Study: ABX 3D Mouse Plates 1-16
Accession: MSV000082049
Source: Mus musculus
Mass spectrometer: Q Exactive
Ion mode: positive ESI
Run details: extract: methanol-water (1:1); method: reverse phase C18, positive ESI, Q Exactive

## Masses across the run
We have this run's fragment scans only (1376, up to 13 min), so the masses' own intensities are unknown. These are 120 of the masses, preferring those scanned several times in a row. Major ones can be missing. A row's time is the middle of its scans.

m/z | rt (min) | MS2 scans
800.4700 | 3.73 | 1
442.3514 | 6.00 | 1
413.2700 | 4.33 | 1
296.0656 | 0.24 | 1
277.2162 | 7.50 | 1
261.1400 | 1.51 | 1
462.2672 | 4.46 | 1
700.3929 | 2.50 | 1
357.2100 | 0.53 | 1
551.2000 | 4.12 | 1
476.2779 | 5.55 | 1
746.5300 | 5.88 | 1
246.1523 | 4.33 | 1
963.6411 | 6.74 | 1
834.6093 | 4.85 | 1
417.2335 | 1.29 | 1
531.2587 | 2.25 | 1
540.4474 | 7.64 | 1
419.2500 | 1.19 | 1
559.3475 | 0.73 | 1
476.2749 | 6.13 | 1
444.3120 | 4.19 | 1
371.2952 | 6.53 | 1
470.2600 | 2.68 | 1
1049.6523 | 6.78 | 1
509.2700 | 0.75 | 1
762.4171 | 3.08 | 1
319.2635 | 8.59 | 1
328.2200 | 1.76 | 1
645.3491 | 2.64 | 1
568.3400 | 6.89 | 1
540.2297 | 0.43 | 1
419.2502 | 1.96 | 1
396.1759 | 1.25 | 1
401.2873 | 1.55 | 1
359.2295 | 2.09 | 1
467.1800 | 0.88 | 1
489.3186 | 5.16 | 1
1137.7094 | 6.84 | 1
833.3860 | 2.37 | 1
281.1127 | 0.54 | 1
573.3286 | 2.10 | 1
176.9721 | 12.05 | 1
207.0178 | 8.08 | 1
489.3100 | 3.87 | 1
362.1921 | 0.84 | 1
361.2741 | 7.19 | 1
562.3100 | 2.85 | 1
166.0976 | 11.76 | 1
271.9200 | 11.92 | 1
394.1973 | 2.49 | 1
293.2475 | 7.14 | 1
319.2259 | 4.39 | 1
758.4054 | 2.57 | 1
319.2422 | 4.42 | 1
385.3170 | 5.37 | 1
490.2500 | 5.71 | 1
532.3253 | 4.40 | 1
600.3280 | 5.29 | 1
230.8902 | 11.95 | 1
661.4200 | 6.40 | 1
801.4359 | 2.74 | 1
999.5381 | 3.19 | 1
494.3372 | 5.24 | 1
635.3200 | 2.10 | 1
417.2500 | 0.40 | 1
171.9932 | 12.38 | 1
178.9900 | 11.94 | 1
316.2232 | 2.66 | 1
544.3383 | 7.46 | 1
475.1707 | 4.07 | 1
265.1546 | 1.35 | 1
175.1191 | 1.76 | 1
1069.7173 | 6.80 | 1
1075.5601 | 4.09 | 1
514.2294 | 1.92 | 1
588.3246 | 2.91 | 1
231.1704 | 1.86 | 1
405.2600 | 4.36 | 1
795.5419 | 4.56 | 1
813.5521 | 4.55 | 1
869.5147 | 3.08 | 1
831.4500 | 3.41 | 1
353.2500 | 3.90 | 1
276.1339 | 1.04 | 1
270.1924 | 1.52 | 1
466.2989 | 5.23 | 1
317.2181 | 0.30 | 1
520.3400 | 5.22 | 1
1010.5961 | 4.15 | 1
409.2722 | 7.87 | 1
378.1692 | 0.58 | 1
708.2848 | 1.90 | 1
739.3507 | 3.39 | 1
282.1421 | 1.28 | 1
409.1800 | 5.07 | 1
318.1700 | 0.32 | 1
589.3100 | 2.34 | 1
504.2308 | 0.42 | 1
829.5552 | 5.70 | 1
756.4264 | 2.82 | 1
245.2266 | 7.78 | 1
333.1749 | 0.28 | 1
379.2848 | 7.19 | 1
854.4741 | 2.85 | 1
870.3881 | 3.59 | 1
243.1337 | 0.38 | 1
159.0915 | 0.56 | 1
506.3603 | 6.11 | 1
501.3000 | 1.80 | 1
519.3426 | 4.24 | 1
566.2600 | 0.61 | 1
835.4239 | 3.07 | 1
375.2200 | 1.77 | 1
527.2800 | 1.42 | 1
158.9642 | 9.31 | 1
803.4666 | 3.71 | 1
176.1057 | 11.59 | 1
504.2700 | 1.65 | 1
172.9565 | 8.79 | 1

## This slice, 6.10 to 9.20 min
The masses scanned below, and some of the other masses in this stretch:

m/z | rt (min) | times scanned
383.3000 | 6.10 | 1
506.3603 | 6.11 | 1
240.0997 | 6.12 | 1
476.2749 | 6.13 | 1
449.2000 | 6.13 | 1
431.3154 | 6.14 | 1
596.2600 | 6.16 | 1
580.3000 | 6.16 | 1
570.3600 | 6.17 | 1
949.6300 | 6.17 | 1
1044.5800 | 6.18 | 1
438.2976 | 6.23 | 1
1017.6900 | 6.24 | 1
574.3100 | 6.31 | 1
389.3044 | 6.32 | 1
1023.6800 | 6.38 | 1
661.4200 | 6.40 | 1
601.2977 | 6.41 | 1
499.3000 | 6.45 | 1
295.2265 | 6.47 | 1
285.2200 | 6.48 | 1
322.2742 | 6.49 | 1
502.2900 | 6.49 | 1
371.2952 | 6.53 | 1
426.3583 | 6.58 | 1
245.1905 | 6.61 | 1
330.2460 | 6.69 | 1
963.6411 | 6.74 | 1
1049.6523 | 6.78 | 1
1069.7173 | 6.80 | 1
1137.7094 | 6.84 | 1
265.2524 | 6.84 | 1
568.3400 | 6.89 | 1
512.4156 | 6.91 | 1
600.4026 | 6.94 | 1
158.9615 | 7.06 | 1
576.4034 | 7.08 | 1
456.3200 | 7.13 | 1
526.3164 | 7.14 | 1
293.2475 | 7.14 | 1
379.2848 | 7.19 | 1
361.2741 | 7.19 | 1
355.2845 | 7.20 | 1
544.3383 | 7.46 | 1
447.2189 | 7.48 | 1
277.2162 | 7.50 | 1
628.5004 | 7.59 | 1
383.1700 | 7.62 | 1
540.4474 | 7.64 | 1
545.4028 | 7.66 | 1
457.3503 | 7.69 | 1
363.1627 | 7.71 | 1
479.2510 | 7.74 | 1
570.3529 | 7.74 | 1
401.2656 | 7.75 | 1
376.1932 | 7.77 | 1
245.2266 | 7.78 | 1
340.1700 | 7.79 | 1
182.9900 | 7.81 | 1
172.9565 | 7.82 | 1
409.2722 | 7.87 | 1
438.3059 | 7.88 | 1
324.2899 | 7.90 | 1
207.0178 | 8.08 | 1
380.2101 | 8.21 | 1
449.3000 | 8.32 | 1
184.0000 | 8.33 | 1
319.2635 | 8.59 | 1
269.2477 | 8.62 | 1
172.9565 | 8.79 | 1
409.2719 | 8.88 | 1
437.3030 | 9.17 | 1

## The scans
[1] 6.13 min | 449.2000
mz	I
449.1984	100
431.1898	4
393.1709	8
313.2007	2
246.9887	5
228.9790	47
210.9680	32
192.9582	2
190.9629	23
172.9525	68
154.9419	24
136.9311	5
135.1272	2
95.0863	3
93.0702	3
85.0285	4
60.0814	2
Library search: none. Formula: undetermined. Small ions: 93.0702 C7H9+, 85.0285 C4H5O2+.

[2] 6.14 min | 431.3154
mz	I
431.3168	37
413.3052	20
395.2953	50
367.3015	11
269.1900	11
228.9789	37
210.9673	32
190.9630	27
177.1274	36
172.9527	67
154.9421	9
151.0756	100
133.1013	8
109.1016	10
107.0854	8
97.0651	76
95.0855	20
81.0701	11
[M+H]+ of C27H42O4; probably CC(CCCC(C)C1CCC2C3C(O)CC4=CC(=O)CCC4(C)C3CCC12C)C(=O)O or a near isomer.
Fragment ions: 431.3168 = precursor | 413.3052 = C27H41O3+ (H2O lost) | 395.2953 = C27H39O2+ (2 H2O lost) | 367.3015 = C26H39O+ (CH2O2 + H2O lost) | 269.1900 = C19H25O+ (C8H18O3 lost) | 177.1274 = C12H17O+ | 151.0756 = C9H11O2+ | 133.1013 = C10H13+ | 109.1016 = C8H13+ | 107.0854 = C8H11+ | 97.0651 = C6H9O+ | 95.0855 = C7H11+ | 81.0701 = C6H9+
Structure candidates for C27H42O4 [M+H]+, most likely first: CC(CCCC(C)C1CCC2C3C(O)CC4=CC(=O)CCC4(C)C3CCC12C)C(=O)O 0.47 | CC(CCCC(C)C1C(O)CC2C3CC=C4CC(=O)CCC4(C)C3CCC21C)C(=O)O 0.08 | CC(CCCC(C)C1(O)CCC2C3CCC4=CC(=O)CCC4(C)C3CCC21C)C(=O)O 0.07 | CC(CCCC(CO)C(=O)O)C1CCC2C3CCC4=CC(=O)CCC4(C)C3CCC12C 0.04 | other 0.34

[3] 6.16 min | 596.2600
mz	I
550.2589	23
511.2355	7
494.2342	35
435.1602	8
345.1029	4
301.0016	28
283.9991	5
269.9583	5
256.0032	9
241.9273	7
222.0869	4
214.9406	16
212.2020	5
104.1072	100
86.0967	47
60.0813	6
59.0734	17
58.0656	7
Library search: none. Formula: undetermined. Small ions: 104.1072 C5H14NO+, 86.0967 C5H12N+, 60.0813 C3H10N+, 58.0656 C3H8N+. Possible markers: 104.1072 (choline), 86.0967 (leucine or isoleucine immonium).

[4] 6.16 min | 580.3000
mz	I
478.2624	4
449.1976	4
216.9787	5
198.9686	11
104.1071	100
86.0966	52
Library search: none. Formula: undetermined. Small ions: 104.1071 C5H14NO+, 86.0966 C5H12N+. Possible markers: 104.1071 (choline), 86.0966 (leucine or isoleucine immonium).

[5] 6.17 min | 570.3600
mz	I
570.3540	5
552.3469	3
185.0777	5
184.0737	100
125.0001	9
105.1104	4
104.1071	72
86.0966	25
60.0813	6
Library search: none. Formula: undetermined. Small ions: 104.1071 C5H14NO+, 86.0966 C5H12N+, 60.0813 C3H10N+. Possible markers: 104.1071 (choline).

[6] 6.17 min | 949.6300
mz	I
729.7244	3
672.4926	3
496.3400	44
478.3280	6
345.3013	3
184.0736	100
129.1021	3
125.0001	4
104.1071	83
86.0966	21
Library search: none. Formula: undetermined. Small ions: 104.1071 C5H14NO+, 86.0966 C5H12N+. Possible markers: 104.1071 (choline).

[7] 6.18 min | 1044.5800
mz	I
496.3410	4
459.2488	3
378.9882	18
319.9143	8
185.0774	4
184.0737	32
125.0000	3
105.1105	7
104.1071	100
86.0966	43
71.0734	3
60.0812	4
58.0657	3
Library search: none. Formula: undetermined. Small ions: 104.1071 C5H14NO+, 86.0966 C5H12N+. Possible markers: 104.1071 (choline).

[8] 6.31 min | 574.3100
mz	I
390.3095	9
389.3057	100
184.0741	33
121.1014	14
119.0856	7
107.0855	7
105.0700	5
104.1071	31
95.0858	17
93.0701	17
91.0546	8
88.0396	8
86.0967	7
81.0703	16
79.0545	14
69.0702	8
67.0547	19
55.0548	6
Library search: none. Formula: undetermined. Small ions: 121.1014 C9H13+, 119.0856 C9H11+, 107.0855 C8H11+, 105.0700 C8H9+, 104.1071 C5H14NO+, 95.0858 C7H11+, 93.0701 C7H9+, 91.0546 C7H7+, 88.0396 C3H6NO2+, 86.0967 C5H12N+, 81.0703 C6H9+, 79.0545 C6H7+, 69.0702 C5H9+, 67.0547 C5H7+, 55.0548 C4H7+. Possible markers: 104.1071 (choline).

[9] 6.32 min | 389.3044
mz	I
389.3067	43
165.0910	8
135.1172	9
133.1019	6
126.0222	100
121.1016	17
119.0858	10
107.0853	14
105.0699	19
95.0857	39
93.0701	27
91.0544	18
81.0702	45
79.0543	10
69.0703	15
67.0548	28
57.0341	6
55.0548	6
Ion formula probably C25H41O3+.
Fragment ions: 389.3067 = precursor | 165.0910 = C10H13O2+ | 135.1172 = C10H15+ | 133.1019 = C10H13+ | 121.1016 = C9H13+ | 119.0858 = C9H11+ | 107.0853 = C8H11+ | 105.0699 = C8H9+ | 95.0857 = C7H11+ | 93.0701 = C7H9+ | 91.0544 = C7H7+ | 81.0702 = C6H9+ | 79.0543 = C6H7+ | 69.0703 = C5H9+ | 67.0548 = C5H7+ | 57.0341 = C3H5O+ | 55.0548 = C4H7+

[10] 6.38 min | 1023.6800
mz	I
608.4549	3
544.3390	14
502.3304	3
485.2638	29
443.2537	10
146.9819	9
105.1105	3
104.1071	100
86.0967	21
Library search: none. Formula: undetermined. Small ions: 104.1071 C5H14NO+, 86.0967 C5H12N+. Possible markers: 104.1071 (choline), 86.0967 (leucine or isoleucine immonium).

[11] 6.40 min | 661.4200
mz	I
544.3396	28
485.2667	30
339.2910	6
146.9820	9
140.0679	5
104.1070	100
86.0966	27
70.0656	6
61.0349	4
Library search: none. Formula: undetermined. Small ions: 104.1070 C5H14NO+, 86.0966 C5H12N+, 70.0656 C4H8N+. Possible markers: 104.1070 (choline), 86.0966 (leucine or isoleucine immonium).

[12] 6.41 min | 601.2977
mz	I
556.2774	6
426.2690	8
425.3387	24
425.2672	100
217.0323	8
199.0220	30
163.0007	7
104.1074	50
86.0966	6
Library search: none. Formula: undetermined. Neutral losses: C6H8O6 to 425.2672. Small ions: 104.1074 C5H14NO+, 86.0966 C5H12N+. Possible markers: 104.1074 (choline).

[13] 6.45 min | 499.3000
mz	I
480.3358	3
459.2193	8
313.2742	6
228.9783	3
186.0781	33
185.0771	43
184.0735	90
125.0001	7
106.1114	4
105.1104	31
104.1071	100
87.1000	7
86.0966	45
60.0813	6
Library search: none. Formula: undetermined. Small ions: 104.1071 C5H14NO+, 86.0966 C5H12N+, 60.0813 C3H10N+. Possible markers: 104.1071 (choline).

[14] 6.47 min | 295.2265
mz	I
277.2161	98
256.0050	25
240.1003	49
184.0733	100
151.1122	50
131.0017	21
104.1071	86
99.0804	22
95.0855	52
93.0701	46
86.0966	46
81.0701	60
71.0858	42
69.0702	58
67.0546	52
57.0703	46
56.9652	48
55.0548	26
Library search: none. Formula: undetermined. Neutral losses: H2O to 277.2161. Small ions: 151.1122 C10H15O+, 104.1071 C5H14NO+, 99.0804 C6H11O+, 95.0855 C7H11+, 93.0701 C7H9+, 86.0966 C5H12N+, 81.0701 C6H9+, 71.0858 C5H11+, 69.0702 C5H9+, 67.0546 C5H7+, 57.0703 C4H9+, 55.0548 C4H7+. Possible markers: 104.1071 (choline).

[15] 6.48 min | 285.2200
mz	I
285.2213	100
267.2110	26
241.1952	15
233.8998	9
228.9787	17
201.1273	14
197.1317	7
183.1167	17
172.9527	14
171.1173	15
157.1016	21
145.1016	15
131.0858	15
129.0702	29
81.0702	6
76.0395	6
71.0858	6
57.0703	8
Ion formula probably C20H29O+.
Fragment ions: 285.2213 = precursor | 267.2110 = C20H27+ (H2O lost) | 241.1952 = C18H25+ (C2H4O lost) | 201.1273 = C14H17O+ (C6H12 lost) | 183.1167 = C14H15+ (C6H14O lost) | 171.1173 = C13H15+ (C7H14O lost) | 157.1016 = C12H13+ (C8H16O lost) | 145.1016 = C11H13+ (C9H16O lost) | 131.0858 = C10H11+ (C10H18O lost) | 129.0702 = C10H9+ (C10H20O lost) | 81.0702 = C6H9+ | 71.0858 = C5H11+ | 57.0703 = C4H9+
Structure candidates for C20H30O2 [M+H-H2O]+, most likely first: CCCCCC=CC=C1CC=CC1CC=CCCCC(=O)O 0.08 | 6-(4-octylphenyl)hex-5-enoic acid, CCCCCCCCc1ccc(C=CCCCC(=O)O)cc1 0.03 | other 0.89

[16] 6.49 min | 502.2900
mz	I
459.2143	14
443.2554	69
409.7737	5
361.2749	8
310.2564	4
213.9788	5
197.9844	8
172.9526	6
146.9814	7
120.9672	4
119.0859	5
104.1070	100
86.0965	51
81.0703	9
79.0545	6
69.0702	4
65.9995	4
A weak lead: LPC 15:1, C23H46NO7P, [M+Na]+.
Fragment ions: 146.9814 = C2H5NaO4P+ | 119.0859 = C9H11+ | 104.1070 = C5H14NO+ | 86.0965 = C5H12N+ | 81.0703 = C6H9+ | 79.0545 = C6H7+

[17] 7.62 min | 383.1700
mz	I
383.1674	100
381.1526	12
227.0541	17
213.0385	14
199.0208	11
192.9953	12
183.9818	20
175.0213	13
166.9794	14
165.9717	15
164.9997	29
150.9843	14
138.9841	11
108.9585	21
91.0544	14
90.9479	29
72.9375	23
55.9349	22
Probably not a sample metabolite as such: iron adduct ion, FeC13H33N3O6+. A better scan would help confirm this.

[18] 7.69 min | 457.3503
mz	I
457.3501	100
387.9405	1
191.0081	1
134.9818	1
Ion formula probably C24H50NaO6+. This ion alone may not settle the call.

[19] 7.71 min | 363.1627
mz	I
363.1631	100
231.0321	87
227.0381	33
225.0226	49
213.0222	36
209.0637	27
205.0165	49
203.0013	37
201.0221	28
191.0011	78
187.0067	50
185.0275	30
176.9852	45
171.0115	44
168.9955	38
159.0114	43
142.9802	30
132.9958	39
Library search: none. Tentative formulas, best first: C20H25ClFN2O+ 0.22.

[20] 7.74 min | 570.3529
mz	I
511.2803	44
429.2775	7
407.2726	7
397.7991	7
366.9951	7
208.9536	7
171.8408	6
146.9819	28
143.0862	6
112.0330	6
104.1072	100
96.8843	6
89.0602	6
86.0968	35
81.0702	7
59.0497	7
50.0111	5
A weak lead: LPC 20:2, C28H54NO7P, [M+Na]+.
Fragment ions: 511.2803 = C25H45NaO7P+ (C3H9N lost) | 429.2775 = C23H42O5P+ (C5H12NNaO2 lost) | 146.9819 = C2H5NaO4P+ | 143.0862 = C11H11+ | 104.1072 = C5H14NO+ | 86.0968 = C5H12N+ | 81.0702 = C6H9+ | 59.0497 = C3H7O+

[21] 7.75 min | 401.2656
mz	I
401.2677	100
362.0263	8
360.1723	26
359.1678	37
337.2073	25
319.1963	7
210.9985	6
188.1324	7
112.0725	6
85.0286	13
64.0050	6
Ion formula probably C23H38NaO4+. This ion alone may not settle the call.

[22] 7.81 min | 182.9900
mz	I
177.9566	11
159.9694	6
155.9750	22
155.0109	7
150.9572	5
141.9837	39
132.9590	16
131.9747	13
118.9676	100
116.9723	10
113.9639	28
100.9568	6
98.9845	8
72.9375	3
Reads as inorganic or metal-containing ion.

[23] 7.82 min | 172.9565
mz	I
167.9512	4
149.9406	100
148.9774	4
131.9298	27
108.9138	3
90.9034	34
Reads as inorganic or metal-containing ion.

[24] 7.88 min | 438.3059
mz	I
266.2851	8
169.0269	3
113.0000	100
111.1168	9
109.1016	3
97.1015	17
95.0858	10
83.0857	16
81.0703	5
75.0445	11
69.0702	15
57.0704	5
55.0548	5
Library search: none. Formula: undetermined. Small ions: 111.1168 C8H15+, 97.1015 C7H13+, 95.0858 C7H11+, 83.0857 C6H11+, 81.0703 C6H9+, 75.0445 C3H7O2+, 69.0702 C5H9+, 57.0704 C4H9+, 55.0548 C4H7+.

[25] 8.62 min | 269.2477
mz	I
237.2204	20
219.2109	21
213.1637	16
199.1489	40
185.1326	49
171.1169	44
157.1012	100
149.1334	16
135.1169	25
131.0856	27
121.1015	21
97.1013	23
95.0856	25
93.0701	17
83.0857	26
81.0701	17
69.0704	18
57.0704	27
Ion formula C17H33O2+; adduct and structure open. A better scan would help confirm this.

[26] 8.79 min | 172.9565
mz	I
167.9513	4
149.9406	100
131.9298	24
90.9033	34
Reads as inorganic or metal-containing ion.

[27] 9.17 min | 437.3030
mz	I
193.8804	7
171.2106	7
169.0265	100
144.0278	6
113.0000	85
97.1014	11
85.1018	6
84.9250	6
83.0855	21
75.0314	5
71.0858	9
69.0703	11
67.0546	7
Ion C22H46O6P+, likely [M+H]+ of C22H45O6P; structure open.
Fragment ions: 171.2106 = C12H27+ | 169.0265 = C4H10O5P+ | 113.0000 = CH6O4P+ | 97.1014 = C7H13+ | 85.1018 = C6H13+ | 83.0855 = C6H11+ | 71.0858 = C5H11+ | 69.0703 = C5H9+ | 67.0546 = C5H7+
Structure candidates for C22H45O6P [M+H]+, most likely first: CCCCCCCCC=CCCCCCCCCOCC(O)COP(=O)(O)OC (in silico) 0.14 | CCCCCCCCCCCCCCCCCC1OCC(COP(=O)(O)OC)O1 (in silico) 0.03 | other 0.83

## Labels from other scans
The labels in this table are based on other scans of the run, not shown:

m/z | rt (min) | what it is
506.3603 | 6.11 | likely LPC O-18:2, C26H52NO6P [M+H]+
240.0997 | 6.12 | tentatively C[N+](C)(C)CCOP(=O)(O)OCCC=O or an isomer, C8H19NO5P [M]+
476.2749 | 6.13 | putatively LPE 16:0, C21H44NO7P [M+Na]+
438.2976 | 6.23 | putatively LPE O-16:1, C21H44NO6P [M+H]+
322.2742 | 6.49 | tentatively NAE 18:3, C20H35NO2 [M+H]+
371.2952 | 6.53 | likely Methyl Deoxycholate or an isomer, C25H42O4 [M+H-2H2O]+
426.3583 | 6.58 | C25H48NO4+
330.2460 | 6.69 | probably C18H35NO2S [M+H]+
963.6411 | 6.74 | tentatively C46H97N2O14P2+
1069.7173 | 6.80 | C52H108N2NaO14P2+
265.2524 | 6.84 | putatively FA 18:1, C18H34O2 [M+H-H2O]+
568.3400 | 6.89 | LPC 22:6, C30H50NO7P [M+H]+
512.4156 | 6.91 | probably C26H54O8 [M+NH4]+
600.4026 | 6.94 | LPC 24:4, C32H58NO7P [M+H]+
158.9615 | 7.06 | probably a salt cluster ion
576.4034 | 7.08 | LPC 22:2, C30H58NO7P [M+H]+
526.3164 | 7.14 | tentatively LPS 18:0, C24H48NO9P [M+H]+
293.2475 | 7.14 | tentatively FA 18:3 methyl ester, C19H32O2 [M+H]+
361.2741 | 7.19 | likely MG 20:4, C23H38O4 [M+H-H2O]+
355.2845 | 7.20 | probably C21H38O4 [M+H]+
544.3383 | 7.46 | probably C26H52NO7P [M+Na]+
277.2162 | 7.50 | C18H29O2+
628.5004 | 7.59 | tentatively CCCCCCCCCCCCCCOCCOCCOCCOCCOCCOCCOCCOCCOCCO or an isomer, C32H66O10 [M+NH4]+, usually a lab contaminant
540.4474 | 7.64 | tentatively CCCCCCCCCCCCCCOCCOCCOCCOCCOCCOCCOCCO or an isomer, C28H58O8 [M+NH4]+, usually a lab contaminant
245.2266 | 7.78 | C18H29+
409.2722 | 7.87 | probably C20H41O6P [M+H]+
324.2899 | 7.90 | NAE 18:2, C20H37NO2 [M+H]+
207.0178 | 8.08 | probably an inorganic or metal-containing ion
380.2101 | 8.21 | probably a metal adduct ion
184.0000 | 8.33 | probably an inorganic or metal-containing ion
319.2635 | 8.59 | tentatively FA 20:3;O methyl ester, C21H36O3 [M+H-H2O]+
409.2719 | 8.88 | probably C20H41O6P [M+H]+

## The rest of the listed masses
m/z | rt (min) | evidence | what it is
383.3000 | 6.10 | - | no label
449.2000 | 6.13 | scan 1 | no label
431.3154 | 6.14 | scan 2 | likely CC(CCCC(C)C1CCC2C3C(O)CC4=CC(=O)CCC4(C)C3CCC12C)C(=O)O or an isomer, C27H42O4 [M+H]+
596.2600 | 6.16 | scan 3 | no label
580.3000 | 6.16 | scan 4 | no label
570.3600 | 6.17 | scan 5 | no label
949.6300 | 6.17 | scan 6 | no label
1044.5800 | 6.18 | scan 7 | no label
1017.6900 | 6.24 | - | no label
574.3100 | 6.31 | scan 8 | no label
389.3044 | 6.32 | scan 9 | tentatively C25H41O3+
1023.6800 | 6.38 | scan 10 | no label
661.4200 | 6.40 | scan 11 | no label
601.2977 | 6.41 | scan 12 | no label
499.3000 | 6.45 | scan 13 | no label
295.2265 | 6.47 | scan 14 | no label
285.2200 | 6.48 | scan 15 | tentatively C20H29O+
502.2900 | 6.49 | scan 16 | tentatively LPC 15:1, C23H46NO7P [M+Na]+
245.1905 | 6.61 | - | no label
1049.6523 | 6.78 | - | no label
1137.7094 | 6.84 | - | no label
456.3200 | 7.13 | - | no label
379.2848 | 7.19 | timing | probably [M+H]+ of the molecule that gives 361.2741 (likely MG 20:4)
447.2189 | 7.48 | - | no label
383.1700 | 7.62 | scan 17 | probably an iron adduct ion
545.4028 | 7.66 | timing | probably [M+Na]+ of the molecule that gives 540.4474 (tentatively CCCCCCCCCCCCCCOCCOCCOCCOCCOCCOCCOCCO or an isomer), usually a lab contaminant
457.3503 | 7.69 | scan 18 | tentatively C24H50NaO6+
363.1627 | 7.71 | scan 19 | no label
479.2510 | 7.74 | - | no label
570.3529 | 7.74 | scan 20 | tentatively LPC 20:2, C28H54NO7P [M+Na]+
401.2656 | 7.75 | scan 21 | tentatively C23H38NaO4+
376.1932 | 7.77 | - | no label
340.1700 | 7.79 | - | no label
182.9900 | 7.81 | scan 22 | probably an inorganic or metal-containing ion
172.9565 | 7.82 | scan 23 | probably an inorganic or metal-containing ion
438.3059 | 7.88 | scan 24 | no label
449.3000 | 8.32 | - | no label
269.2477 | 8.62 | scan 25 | probably C17H33O2+
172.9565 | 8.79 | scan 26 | probably an inorganic or metal-containing ion
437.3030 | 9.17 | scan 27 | probably C22H45O6P [M+H]+

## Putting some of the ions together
- At 7.19 min, 2 masses probably come from one molecule, likely MG 20:4 (C23H38O4): 361.2741 [M+H-H2O]+ and 379.2848 [M+H]+.
- At 7.64 min, 2 masses probably come from one molecule, tentatively CCCCCCCCCCCCCCOCCOCCOCCOCCOCCOCCOCCO or an isomer (C28H58O8), usually a lab contaminant: 540.4474 [M+NH4]+ and 545.4028 [M+Na]+.